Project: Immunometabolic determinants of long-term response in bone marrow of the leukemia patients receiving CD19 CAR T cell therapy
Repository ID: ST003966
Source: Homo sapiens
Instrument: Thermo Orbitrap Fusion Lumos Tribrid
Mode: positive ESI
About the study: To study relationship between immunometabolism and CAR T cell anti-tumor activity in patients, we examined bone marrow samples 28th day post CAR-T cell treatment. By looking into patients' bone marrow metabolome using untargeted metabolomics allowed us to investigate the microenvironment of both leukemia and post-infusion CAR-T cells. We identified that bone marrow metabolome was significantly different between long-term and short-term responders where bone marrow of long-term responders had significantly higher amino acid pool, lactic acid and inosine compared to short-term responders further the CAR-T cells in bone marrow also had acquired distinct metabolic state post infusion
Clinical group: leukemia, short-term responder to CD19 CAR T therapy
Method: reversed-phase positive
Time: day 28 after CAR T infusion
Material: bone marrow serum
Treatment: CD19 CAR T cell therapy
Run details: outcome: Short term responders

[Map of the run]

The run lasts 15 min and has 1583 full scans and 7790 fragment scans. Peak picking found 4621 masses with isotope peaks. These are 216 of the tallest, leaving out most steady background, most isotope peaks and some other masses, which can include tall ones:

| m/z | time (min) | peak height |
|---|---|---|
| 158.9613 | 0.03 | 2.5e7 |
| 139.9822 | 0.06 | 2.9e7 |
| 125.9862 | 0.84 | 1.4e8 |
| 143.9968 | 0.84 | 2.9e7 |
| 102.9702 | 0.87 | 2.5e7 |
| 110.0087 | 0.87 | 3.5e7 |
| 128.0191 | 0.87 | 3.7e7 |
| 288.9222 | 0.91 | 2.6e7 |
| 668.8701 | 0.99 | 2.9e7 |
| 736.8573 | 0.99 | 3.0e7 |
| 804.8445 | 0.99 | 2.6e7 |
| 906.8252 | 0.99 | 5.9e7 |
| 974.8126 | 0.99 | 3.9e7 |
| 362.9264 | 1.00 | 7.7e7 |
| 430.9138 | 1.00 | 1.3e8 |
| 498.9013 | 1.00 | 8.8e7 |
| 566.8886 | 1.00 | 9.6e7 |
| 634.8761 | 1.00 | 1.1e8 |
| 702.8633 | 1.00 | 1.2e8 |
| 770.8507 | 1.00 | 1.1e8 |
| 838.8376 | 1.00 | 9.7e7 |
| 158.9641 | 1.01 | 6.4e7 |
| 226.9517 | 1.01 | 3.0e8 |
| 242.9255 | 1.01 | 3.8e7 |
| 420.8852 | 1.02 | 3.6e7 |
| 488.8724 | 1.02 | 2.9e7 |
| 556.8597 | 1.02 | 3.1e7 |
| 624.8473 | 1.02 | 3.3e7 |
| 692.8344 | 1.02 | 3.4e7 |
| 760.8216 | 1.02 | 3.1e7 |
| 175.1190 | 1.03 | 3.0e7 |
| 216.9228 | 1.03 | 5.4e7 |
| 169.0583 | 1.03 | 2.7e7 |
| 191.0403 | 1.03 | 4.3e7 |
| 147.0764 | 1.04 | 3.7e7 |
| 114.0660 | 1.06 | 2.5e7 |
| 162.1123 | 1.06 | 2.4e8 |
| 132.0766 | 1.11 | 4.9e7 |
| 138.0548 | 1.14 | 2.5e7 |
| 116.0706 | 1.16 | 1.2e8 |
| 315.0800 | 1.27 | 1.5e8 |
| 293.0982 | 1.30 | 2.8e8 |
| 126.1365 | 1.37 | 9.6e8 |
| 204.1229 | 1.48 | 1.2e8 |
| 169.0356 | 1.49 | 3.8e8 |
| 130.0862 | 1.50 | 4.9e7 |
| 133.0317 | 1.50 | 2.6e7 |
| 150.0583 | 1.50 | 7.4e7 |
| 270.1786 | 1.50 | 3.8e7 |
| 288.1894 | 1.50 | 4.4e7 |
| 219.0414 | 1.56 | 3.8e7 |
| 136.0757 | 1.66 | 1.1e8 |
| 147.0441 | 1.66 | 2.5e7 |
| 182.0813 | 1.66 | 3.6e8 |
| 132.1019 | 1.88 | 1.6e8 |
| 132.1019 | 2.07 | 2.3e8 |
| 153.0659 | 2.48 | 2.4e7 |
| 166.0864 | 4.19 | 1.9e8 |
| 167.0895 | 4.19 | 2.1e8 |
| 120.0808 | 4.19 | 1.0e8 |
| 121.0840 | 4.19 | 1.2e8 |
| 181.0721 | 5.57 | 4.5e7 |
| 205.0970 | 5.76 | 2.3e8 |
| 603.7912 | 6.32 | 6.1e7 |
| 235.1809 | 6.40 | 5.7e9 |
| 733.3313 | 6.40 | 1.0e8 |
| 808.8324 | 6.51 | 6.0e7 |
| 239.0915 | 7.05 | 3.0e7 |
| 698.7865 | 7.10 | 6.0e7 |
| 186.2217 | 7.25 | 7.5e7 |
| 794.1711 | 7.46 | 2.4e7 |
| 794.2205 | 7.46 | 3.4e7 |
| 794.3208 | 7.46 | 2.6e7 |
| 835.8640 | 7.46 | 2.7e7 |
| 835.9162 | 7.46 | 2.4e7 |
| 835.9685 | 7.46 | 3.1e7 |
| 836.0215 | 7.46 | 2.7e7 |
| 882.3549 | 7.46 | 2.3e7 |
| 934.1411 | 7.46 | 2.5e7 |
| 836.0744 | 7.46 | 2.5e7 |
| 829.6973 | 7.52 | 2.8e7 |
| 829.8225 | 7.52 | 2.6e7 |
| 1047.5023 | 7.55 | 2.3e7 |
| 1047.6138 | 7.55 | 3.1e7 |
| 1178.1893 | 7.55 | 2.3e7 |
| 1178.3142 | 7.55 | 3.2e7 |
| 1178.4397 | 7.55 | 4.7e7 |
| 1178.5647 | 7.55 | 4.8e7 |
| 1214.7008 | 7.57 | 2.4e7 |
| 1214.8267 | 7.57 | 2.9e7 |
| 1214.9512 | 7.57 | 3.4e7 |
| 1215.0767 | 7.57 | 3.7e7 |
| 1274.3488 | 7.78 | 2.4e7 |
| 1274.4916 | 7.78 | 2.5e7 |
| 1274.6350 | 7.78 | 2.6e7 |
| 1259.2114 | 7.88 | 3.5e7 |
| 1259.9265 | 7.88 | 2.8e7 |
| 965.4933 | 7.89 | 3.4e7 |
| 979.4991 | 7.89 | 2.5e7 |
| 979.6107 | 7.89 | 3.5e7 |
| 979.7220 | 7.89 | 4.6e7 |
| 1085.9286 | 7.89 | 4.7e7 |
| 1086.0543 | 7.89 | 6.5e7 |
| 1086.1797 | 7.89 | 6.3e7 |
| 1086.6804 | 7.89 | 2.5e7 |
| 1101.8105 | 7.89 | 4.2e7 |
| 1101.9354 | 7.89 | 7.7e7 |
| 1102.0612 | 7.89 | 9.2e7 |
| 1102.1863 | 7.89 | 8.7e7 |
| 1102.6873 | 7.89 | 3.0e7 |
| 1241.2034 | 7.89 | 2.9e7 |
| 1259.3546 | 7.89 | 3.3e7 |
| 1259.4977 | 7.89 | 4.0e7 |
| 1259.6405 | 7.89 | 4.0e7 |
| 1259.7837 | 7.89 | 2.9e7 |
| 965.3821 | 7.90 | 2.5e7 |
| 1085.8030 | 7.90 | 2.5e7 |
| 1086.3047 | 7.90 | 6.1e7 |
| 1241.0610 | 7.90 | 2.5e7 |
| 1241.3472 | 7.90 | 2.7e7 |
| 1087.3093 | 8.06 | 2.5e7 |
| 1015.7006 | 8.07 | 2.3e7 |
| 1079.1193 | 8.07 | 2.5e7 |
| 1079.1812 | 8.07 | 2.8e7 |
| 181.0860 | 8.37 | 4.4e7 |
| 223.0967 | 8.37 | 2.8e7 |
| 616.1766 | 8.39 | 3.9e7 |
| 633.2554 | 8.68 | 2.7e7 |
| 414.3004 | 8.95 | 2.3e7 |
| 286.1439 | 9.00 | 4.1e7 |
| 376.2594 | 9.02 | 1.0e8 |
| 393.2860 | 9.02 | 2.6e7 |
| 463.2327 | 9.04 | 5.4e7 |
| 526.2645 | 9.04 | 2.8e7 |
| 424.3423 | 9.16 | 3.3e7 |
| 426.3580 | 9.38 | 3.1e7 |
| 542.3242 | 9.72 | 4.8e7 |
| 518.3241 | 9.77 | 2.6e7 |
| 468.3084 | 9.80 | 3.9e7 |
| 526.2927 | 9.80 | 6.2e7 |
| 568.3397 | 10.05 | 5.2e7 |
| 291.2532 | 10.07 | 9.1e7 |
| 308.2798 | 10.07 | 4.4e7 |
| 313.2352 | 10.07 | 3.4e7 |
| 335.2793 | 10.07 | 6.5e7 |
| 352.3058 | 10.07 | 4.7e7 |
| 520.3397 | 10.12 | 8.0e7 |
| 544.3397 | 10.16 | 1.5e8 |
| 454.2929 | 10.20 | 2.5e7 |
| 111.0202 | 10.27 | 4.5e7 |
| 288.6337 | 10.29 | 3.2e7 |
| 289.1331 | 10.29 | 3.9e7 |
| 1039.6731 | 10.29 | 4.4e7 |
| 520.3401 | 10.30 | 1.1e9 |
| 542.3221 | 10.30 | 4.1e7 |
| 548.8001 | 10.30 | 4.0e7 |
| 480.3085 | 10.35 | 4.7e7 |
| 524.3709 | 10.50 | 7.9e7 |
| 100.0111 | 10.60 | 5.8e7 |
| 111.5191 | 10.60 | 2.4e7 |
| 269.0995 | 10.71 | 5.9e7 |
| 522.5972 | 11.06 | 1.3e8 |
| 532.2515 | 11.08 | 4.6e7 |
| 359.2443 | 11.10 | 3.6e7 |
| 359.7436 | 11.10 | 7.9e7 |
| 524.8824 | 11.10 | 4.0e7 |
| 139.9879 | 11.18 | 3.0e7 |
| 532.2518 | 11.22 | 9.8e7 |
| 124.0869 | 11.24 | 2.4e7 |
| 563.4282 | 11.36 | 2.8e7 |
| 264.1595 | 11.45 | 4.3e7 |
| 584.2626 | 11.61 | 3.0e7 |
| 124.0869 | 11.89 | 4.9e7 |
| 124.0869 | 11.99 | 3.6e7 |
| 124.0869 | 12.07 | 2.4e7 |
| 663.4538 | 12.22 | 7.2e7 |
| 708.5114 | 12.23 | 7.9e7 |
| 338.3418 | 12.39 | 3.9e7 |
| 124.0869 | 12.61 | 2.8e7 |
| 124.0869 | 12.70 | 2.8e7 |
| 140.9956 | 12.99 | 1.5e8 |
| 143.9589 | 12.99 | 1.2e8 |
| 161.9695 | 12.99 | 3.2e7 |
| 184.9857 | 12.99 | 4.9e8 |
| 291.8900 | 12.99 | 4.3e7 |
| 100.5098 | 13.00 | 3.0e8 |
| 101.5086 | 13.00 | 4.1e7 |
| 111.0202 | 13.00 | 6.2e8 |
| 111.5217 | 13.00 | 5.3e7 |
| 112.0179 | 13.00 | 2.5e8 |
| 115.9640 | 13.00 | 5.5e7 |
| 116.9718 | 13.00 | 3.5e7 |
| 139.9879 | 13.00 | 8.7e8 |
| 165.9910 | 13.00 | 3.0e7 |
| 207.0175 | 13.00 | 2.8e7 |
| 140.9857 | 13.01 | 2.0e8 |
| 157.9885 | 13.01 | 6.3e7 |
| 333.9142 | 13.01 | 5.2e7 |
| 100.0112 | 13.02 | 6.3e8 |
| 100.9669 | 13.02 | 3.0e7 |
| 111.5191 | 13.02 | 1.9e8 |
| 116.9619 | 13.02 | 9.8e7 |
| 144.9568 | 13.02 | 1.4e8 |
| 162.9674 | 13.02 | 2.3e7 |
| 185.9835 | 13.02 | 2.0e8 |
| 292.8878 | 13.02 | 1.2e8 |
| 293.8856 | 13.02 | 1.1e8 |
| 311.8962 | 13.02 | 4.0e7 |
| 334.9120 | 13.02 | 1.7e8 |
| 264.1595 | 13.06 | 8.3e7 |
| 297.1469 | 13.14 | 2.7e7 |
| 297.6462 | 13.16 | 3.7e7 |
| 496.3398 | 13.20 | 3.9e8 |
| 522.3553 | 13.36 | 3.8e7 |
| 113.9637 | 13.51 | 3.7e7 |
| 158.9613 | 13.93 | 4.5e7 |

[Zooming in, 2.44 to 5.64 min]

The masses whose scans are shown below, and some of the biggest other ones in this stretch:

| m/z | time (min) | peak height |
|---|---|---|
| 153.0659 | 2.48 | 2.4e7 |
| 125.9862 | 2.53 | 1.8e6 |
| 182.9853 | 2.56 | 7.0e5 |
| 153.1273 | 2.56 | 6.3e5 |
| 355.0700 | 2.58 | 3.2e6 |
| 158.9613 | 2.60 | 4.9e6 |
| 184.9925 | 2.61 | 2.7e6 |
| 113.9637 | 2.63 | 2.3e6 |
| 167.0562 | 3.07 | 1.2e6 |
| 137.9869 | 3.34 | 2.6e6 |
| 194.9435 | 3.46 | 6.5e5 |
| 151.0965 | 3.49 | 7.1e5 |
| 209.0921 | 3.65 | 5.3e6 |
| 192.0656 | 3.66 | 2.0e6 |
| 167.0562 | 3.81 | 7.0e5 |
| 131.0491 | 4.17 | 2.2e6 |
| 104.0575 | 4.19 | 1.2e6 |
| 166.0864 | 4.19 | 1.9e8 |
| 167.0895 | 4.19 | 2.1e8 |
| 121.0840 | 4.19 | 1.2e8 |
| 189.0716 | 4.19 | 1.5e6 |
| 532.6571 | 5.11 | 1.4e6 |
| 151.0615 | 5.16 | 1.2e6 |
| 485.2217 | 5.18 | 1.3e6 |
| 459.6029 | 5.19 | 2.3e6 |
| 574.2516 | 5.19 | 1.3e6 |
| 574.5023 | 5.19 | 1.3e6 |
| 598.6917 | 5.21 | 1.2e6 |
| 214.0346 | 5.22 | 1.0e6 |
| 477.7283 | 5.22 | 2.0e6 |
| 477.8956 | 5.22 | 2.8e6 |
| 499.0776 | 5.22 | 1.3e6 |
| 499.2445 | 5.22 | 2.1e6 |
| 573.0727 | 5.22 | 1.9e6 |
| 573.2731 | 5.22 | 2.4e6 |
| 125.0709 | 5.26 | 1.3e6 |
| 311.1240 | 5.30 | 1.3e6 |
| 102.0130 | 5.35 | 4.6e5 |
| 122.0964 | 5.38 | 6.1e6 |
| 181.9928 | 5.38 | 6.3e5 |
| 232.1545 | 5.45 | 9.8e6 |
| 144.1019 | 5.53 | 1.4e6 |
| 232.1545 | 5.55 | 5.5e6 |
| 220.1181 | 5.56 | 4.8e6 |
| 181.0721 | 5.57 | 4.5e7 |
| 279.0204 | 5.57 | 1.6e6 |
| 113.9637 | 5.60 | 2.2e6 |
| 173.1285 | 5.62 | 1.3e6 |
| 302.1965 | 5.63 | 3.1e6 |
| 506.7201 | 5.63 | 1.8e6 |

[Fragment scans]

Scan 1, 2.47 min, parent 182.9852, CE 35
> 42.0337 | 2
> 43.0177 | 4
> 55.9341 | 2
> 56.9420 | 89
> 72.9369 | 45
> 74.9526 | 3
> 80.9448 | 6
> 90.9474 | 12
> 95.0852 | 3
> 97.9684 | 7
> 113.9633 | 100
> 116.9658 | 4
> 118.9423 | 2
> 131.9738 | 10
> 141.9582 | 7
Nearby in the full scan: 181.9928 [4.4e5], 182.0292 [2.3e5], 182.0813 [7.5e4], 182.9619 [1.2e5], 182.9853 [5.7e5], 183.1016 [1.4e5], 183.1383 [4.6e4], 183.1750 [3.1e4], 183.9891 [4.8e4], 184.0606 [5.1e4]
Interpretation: Reads as inorganic or metal-containing ion. A better scan would help confirm this.

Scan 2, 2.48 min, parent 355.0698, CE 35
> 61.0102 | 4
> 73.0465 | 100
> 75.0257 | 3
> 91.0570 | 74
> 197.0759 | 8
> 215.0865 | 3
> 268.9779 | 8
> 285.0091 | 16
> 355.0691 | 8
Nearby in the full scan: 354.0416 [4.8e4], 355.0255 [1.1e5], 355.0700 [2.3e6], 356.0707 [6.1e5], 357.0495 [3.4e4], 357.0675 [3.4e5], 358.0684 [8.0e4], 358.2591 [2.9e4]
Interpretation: Reads as siloxane background ion.

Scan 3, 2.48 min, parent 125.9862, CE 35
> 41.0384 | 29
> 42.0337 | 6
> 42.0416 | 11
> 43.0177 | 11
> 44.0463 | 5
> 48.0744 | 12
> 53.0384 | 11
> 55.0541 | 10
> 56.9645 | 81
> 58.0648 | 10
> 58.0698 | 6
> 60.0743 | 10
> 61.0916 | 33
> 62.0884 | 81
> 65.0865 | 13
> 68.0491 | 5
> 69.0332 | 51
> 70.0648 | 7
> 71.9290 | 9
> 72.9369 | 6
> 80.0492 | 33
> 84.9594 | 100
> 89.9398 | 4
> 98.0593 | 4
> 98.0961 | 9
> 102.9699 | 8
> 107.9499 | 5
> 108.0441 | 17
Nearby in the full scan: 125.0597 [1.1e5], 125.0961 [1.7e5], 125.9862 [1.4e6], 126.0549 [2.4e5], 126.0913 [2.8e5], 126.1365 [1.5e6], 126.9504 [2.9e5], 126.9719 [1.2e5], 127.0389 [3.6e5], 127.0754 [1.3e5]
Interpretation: Probably not a sample metabolite as such: calcium adduct ion, CaC3H4NO2+. The spectrum may be mixed.

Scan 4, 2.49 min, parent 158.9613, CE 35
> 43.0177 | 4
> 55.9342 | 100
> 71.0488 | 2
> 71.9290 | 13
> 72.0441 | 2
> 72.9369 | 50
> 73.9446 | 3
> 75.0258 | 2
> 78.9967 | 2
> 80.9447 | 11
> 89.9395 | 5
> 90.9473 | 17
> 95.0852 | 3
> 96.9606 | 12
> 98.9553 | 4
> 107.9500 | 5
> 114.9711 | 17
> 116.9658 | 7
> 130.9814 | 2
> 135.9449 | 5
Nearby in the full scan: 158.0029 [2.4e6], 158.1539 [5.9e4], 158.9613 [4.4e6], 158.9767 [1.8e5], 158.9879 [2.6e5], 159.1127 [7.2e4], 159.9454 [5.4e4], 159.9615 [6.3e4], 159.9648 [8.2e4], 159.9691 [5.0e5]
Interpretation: Reads as salt cluster ion.

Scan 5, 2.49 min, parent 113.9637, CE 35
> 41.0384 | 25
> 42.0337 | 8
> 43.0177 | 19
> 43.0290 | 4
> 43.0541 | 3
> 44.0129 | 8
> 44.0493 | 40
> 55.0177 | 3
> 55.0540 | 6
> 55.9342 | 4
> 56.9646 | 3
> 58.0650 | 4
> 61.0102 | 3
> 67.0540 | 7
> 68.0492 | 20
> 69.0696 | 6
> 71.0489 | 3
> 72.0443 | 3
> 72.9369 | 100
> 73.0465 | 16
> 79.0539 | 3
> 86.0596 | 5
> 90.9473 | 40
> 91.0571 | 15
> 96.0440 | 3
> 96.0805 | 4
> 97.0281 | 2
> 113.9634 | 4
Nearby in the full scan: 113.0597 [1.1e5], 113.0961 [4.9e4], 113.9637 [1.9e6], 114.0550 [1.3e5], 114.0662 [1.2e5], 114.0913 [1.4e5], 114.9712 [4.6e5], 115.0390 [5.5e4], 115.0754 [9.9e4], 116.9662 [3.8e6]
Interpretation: No confident match or formula.

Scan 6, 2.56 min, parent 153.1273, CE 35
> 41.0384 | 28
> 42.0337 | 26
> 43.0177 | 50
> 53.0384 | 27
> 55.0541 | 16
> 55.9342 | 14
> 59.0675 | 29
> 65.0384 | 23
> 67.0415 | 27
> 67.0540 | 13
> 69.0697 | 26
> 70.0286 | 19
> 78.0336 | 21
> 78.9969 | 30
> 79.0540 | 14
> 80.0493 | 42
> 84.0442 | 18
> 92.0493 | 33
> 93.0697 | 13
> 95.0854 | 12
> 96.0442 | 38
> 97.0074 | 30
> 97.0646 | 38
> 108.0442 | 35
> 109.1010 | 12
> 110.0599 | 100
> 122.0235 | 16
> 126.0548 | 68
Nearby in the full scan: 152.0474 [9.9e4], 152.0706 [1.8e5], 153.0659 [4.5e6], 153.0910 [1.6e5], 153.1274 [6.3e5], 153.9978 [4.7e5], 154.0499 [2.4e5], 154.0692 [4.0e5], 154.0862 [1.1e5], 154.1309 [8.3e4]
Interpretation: Ion formula probably C10H17O+. A better scan would help confirm this. Some main peaks are unassigned, so the spectrum may be mixed. The spectrum may be mixed.

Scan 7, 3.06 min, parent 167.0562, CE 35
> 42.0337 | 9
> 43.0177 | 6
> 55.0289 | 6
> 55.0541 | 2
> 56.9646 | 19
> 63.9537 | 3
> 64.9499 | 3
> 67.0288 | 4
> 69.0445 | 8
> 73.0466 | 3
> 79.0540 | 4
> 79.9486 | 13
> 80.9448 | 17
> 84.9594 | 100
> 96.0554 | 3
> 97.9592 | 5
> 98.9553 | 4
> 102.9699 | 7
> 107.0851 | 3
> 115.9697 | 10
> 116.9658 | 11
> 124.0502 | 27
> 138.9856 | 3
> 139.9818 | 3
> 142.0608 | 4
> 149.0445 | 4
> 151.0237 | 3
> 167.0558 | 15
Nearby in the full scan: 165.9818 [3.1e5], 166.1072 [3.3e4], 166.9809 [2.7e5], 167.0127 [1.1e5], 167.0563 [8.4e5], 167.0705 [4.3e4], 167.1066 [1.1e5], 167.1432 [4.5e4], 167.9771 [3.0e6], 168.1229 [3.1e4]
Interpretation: Ion formula C6H7N4O2+; adduct and structure open. A better scan would help confirm this. Some main peaks are unassigned, so the spectrum may be mixed.

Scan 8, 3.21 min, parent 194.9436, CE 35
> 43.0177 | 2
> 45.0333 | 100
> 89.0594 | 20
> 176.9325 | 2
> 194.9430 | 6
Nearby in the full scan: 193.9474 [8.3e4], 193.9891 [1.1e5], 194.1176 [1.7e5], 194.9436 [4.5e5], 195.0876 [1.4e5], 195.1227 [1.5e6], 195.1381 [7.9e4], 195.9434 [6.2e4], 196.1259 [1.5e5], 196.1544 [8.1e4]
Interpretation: Candidate ion formulas, none certain: C6H5Cl2OS+, score 0.11. The spectrum may be mixed.

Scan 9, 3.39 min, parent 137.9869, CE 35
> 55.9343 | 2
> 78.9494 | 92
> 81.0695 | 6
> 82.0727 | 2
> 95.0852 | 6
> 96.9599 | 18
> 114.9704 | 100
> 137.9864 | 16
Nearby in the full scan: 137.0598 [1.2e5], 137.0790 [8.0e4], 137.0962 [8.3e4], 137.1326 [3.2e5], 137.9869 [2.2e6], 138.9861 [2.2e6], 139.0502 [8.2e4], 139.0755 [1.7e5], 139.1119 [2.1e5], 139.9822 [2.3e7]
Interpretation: No annotation.

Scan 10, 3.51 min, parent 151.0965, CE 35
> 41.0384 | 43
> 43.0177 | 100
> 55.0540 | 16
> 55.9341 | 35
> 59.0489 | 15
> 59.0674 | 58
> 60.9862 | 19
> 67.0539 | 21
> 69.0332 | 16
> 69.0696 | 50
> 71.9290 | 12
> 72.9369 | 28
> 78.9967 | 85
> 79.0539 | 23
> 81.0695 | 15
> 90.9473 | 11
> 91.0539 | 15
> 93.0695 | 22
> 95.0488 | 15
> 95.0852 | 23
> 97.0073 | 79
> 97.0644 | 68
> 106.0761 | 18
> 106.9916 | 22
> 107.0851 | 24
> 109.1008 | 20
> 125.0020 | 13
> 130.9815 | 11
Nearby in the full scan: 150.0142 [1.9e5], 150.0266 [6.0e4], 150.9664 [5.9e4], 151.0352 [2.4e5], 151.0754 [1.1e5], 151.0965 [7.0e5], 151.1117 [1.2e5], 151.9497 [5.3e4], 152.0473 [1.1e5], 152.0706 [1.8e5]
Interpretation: C6H15O4+; most likely C6H14O4 as [M+H]+. No structure assigned. Some main peaks are unassigned, so the spectrum may be mixed.

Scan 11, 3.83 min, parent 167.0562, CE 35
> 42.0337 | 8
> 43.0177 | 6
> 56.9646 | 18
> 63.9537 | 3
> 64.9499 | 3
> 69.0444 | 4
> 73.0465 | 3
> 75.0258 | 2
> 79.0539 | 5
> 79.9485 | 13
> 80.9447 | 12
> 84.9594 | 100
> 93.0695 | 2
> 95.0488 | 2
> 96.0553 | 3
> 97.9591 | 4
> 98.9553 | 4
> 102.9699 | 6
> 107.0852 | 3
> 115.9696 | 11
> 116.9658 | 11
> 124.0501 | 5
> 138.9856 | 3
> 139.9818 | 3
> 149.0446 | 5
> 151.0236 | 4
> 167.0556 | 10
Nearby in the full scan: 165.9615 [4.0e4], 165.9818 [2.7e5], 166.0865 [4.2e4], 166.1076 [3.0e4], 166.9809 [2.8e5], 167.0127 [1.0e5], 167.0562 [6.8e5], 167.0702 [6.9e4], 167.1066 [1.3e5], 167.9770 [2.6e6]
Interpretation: Ion formula probably C6H7N4O2+. A better scan would help confirm this. Some main peaks are unassigned, so the spectrum may be mixed.

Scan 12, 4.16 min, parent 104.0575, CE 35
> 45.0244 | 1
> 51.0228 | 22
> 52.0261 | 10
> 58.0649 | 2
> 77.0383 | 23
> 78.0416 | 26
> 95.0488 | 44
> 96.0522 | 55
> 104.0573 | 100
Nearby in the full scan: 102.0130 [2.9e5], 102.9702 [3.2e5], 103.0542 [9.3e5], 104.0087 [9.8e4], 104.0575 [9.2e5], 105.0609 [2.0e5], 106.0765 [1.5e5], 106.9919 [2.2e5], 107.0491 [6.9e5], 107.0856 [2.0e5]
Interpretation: Ion formula C8H7+; adduct and structure open. The selected precursor is its M+1 isotope peak.

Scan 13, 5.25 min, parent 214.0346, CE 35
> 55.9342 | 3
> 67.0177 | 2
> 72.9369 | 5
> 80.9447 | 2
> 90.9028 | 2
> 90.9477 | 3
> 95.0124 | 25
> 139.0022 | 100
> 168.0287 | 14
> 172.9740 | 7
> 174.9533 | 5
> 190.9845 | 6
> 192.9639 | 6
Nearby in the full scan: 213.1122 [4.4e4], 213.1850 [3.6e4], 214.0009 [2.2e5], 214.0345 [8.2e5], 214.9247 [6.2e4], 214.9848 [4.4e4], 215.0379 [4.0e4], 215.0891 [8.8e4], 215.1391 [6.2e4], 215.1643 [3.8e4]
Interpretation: Ion formula probably C8H8NO6+.
Peak assignments: 95.0124 C5H3O2+ | 168.0287 C7H6NO4+ (CH2O2 lost)
Structure candidates for C8H7NO6 [M+H]+, most likely first: 5-((carboxymethyl)-carbamoyl)furan-2-carboxylic acid, O=C(O)CNC(=O)c1ccc(C(=O)O)o1 0.22 | O=C(O)CNC(=O)c1ccoc1C(=O)O (in silico) 0.05 | not listed 0.73

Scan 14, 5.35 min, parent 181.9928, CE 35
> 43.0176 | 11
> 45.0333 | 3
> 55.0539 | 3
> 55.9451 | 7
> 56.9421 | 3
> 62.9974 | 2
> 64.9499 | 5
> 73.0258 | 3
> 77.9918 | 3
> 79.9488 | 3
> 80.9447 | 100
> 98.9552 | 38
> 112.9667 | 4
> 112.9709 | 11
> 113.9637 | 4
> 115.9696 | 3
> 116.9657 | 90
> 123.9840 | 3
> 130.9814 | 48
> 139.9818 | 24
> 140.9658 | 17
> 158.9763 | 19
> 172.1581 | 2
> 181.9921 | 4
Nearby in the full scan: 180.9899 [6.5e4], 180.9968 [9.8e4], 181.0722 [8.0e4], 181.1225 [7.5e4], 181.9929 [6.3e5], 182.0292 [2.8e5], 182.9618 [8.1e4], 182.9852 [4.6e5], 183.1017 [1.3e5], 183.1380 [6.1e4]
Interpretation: Reads as inorganic or metal-containing ion.

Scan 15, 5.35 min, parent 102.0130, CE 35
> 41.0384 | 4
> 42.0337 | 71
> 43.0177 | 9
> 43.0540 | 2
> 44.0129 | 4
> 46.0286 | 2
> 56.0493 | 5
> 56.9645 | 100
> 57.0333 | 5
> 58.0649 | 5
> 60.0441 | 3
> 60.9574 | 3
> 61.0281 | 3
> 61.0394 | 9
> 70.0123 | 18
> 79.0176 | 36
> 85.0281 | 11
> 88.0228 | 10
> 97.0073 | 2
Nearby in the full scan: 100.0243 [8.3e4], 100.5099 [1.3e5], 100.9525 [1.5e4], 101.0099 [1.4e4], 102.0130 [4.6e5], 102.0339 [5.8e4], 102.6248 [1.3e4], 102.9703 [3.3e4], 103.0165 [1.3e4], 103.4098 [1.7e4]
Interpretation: Low-mass fragments fit 43.0177 C2H3O+, 42.0337 C2H4N+.

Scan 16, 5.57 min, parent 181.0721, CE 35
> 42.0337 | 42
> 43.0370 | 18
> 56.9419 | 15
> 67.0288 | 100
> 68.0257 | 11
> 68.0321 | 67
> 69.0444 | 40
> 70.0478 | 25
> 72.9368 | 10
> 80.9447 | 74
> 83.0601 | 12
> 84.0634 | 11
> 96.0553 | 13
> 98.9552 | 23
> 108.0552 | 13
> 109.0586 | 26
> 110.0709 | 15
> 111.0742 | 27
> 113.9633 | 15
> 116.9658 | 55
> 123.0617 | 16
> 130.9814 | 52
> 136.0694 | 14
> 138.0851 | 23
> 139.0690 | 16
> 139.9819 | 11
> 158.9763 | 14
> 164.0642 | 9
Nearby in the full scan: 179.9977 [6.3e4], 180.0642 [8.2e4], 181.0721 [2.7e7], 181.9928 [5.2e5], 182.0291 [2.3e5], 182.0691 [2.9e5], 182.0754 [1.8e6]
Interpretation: C7H9N4O2+; most likely C7H8N4O2 as [M+H]+. No structure assigned. Some main peaks are unassigned, so the spectrum may be mixed.

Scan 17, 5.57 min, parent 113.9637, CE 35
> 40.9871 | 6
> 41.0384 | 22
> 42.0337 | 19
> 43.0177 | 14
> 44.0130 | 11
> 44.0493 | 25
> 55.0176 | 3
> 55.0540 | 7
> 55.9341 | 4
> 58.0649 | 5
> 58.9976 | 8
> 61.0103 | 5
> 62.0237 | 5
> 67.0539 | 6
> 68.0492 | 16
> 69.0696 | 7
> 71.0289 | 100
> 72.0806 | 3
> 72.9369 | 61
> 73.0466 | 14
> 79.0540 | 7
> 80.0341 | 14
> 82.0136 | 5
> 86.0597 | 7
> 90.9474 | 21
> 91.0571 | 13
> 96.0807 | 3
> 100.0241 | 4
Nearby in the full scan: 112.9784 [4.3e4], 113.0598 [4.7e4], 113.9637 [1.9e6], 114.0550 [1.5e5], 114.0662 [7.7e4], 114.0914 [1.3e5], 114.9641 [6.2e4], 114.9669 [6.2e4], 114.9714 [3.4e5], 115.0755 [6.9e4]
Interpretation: No confident match or formula.

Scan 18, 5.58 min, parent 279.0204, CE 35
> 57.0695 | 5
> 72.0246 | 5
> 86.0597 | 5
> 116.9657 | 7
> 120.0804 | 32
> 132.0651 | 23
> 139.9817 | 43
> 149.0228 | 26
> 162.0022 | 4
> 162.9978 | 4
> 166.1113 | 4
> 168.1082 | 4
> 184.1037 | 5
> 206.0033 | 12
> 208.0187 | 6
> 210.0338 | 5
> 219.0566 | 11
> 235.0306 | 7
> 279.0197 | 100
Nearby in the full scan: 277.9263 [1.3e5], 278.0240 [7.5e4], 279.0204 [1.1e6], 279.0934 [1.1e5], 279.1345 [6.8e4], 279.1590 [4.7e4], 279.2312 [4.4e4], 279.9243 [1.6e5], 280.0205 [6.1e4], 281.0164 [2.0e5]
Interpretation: Precursor loses CO2 to 235.0306. Low-mass fragments fit 57.0695 C4H9+.

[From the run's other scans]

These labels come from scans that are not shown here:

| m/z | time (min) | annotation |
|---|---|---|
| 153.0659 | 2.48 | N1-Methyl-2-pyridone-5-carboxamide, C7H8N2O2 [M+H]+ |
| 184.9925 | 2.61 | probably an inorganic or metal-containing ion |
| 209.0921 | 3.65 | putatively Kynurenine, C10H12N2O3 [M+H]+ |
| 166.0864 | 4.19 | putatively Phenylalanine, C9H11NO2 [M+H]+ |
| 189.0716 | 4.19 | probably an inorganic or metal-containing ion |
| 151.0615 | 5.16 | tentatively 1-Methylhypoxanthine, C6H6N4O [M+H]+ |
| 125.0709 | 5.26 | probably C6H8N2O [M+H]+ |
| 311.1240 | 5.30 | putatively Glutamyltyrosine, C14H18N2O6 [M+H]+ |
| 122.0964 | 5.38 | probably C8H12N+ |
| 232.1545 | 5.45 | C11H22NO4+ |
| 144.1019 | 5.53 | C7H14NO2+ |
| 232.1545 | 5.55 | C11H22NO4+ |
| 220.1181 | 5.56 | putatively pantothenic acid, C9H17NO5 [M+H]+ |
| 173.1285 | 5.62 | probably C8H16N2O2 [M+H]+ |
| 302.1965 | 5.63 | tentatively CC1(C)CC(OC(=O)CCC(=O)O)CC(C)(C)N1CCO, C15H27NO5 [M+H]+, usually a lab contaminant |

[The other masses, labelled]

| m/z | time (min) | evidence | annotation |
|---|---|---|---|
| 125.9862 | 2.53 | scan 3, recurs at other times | probably a calcium adduct ion (perhaps background, or a peak's tail) |
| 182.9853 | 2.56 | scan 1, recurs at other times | probably an inorganic or metal-containing ion (perhaps background, or a peak's tail) |
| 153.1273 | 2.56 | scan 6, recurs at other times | tentatively C10H17O+ (the spectrum may be mixed) (perhaps background, or a peak's tail) |
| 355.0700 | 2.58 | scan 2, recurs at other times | probably a siloxane background ion (perhaps background, or a peak's tail) |
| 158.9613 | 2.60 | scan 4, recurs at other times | probably a salt cluster ion (perhaps background, or a peak's tail) |
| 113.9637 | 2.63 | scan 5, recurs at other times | unlabelled (perhaps background, or a peak's tail) |
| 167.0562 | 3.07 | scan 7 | probably C6H7N4O2+ (the spectrum may be mixed) |
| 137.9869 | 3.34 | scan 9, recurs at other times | unlabelled (perhaps background, or a peak's tail) |
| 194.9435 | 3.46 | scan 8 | unlabelled |
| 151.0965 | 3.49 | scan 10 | probably C6H14O4 [M+H]+ (the spectrum may be mixed) |
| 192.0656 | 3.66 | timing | probably [M+H-NH3]+ of the molecule that gives 209.0921 (putatively Kynurenine) |
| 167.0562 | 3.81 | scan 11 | tentatively C6H7N4O2+ (the spectrum may be mixed) |
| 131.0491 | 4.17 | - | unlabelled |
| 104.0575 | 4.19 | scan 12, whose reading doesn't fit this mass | unlabelled |
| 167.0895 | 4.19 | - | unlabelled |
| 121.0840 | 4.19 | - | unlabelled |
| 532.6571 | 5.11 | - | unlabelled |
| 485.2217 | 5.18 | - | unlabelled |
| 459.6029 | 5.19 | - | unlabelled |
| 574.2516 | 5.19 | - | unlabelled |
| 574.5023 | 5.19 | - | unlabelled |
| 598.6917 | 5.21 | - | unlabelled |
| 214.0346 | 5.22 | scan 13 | tentatively C8H8NO6+ |
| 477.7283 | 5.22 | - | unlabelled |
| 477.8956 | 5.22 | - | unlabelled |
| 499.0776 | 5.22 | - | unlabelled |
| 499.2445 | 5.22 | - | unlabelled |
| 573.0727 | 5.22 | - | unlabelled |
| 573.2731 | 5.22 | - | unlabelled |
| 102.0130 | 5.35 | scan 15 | unlabelled |
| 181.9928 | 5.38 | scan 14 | probably an inorganic or metal-containing ion |
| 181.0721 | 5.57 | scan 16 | probably C7H8N4O2 [M+H]+ (the spectrum may be mixed) |
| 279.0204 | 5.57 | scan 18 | unlabelled |
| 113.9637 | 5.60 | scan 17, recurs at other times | unlabelled (perhaps background, or a peak's tail) |
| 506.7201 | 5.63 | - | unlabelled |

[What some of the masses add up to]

- At 3.65 min, 2 masses probably come from one molecule, putatively Kynurenine (C10H12N2O3): 209.0921 [M+H]+ and 192.0656 [M+H-NH3]+.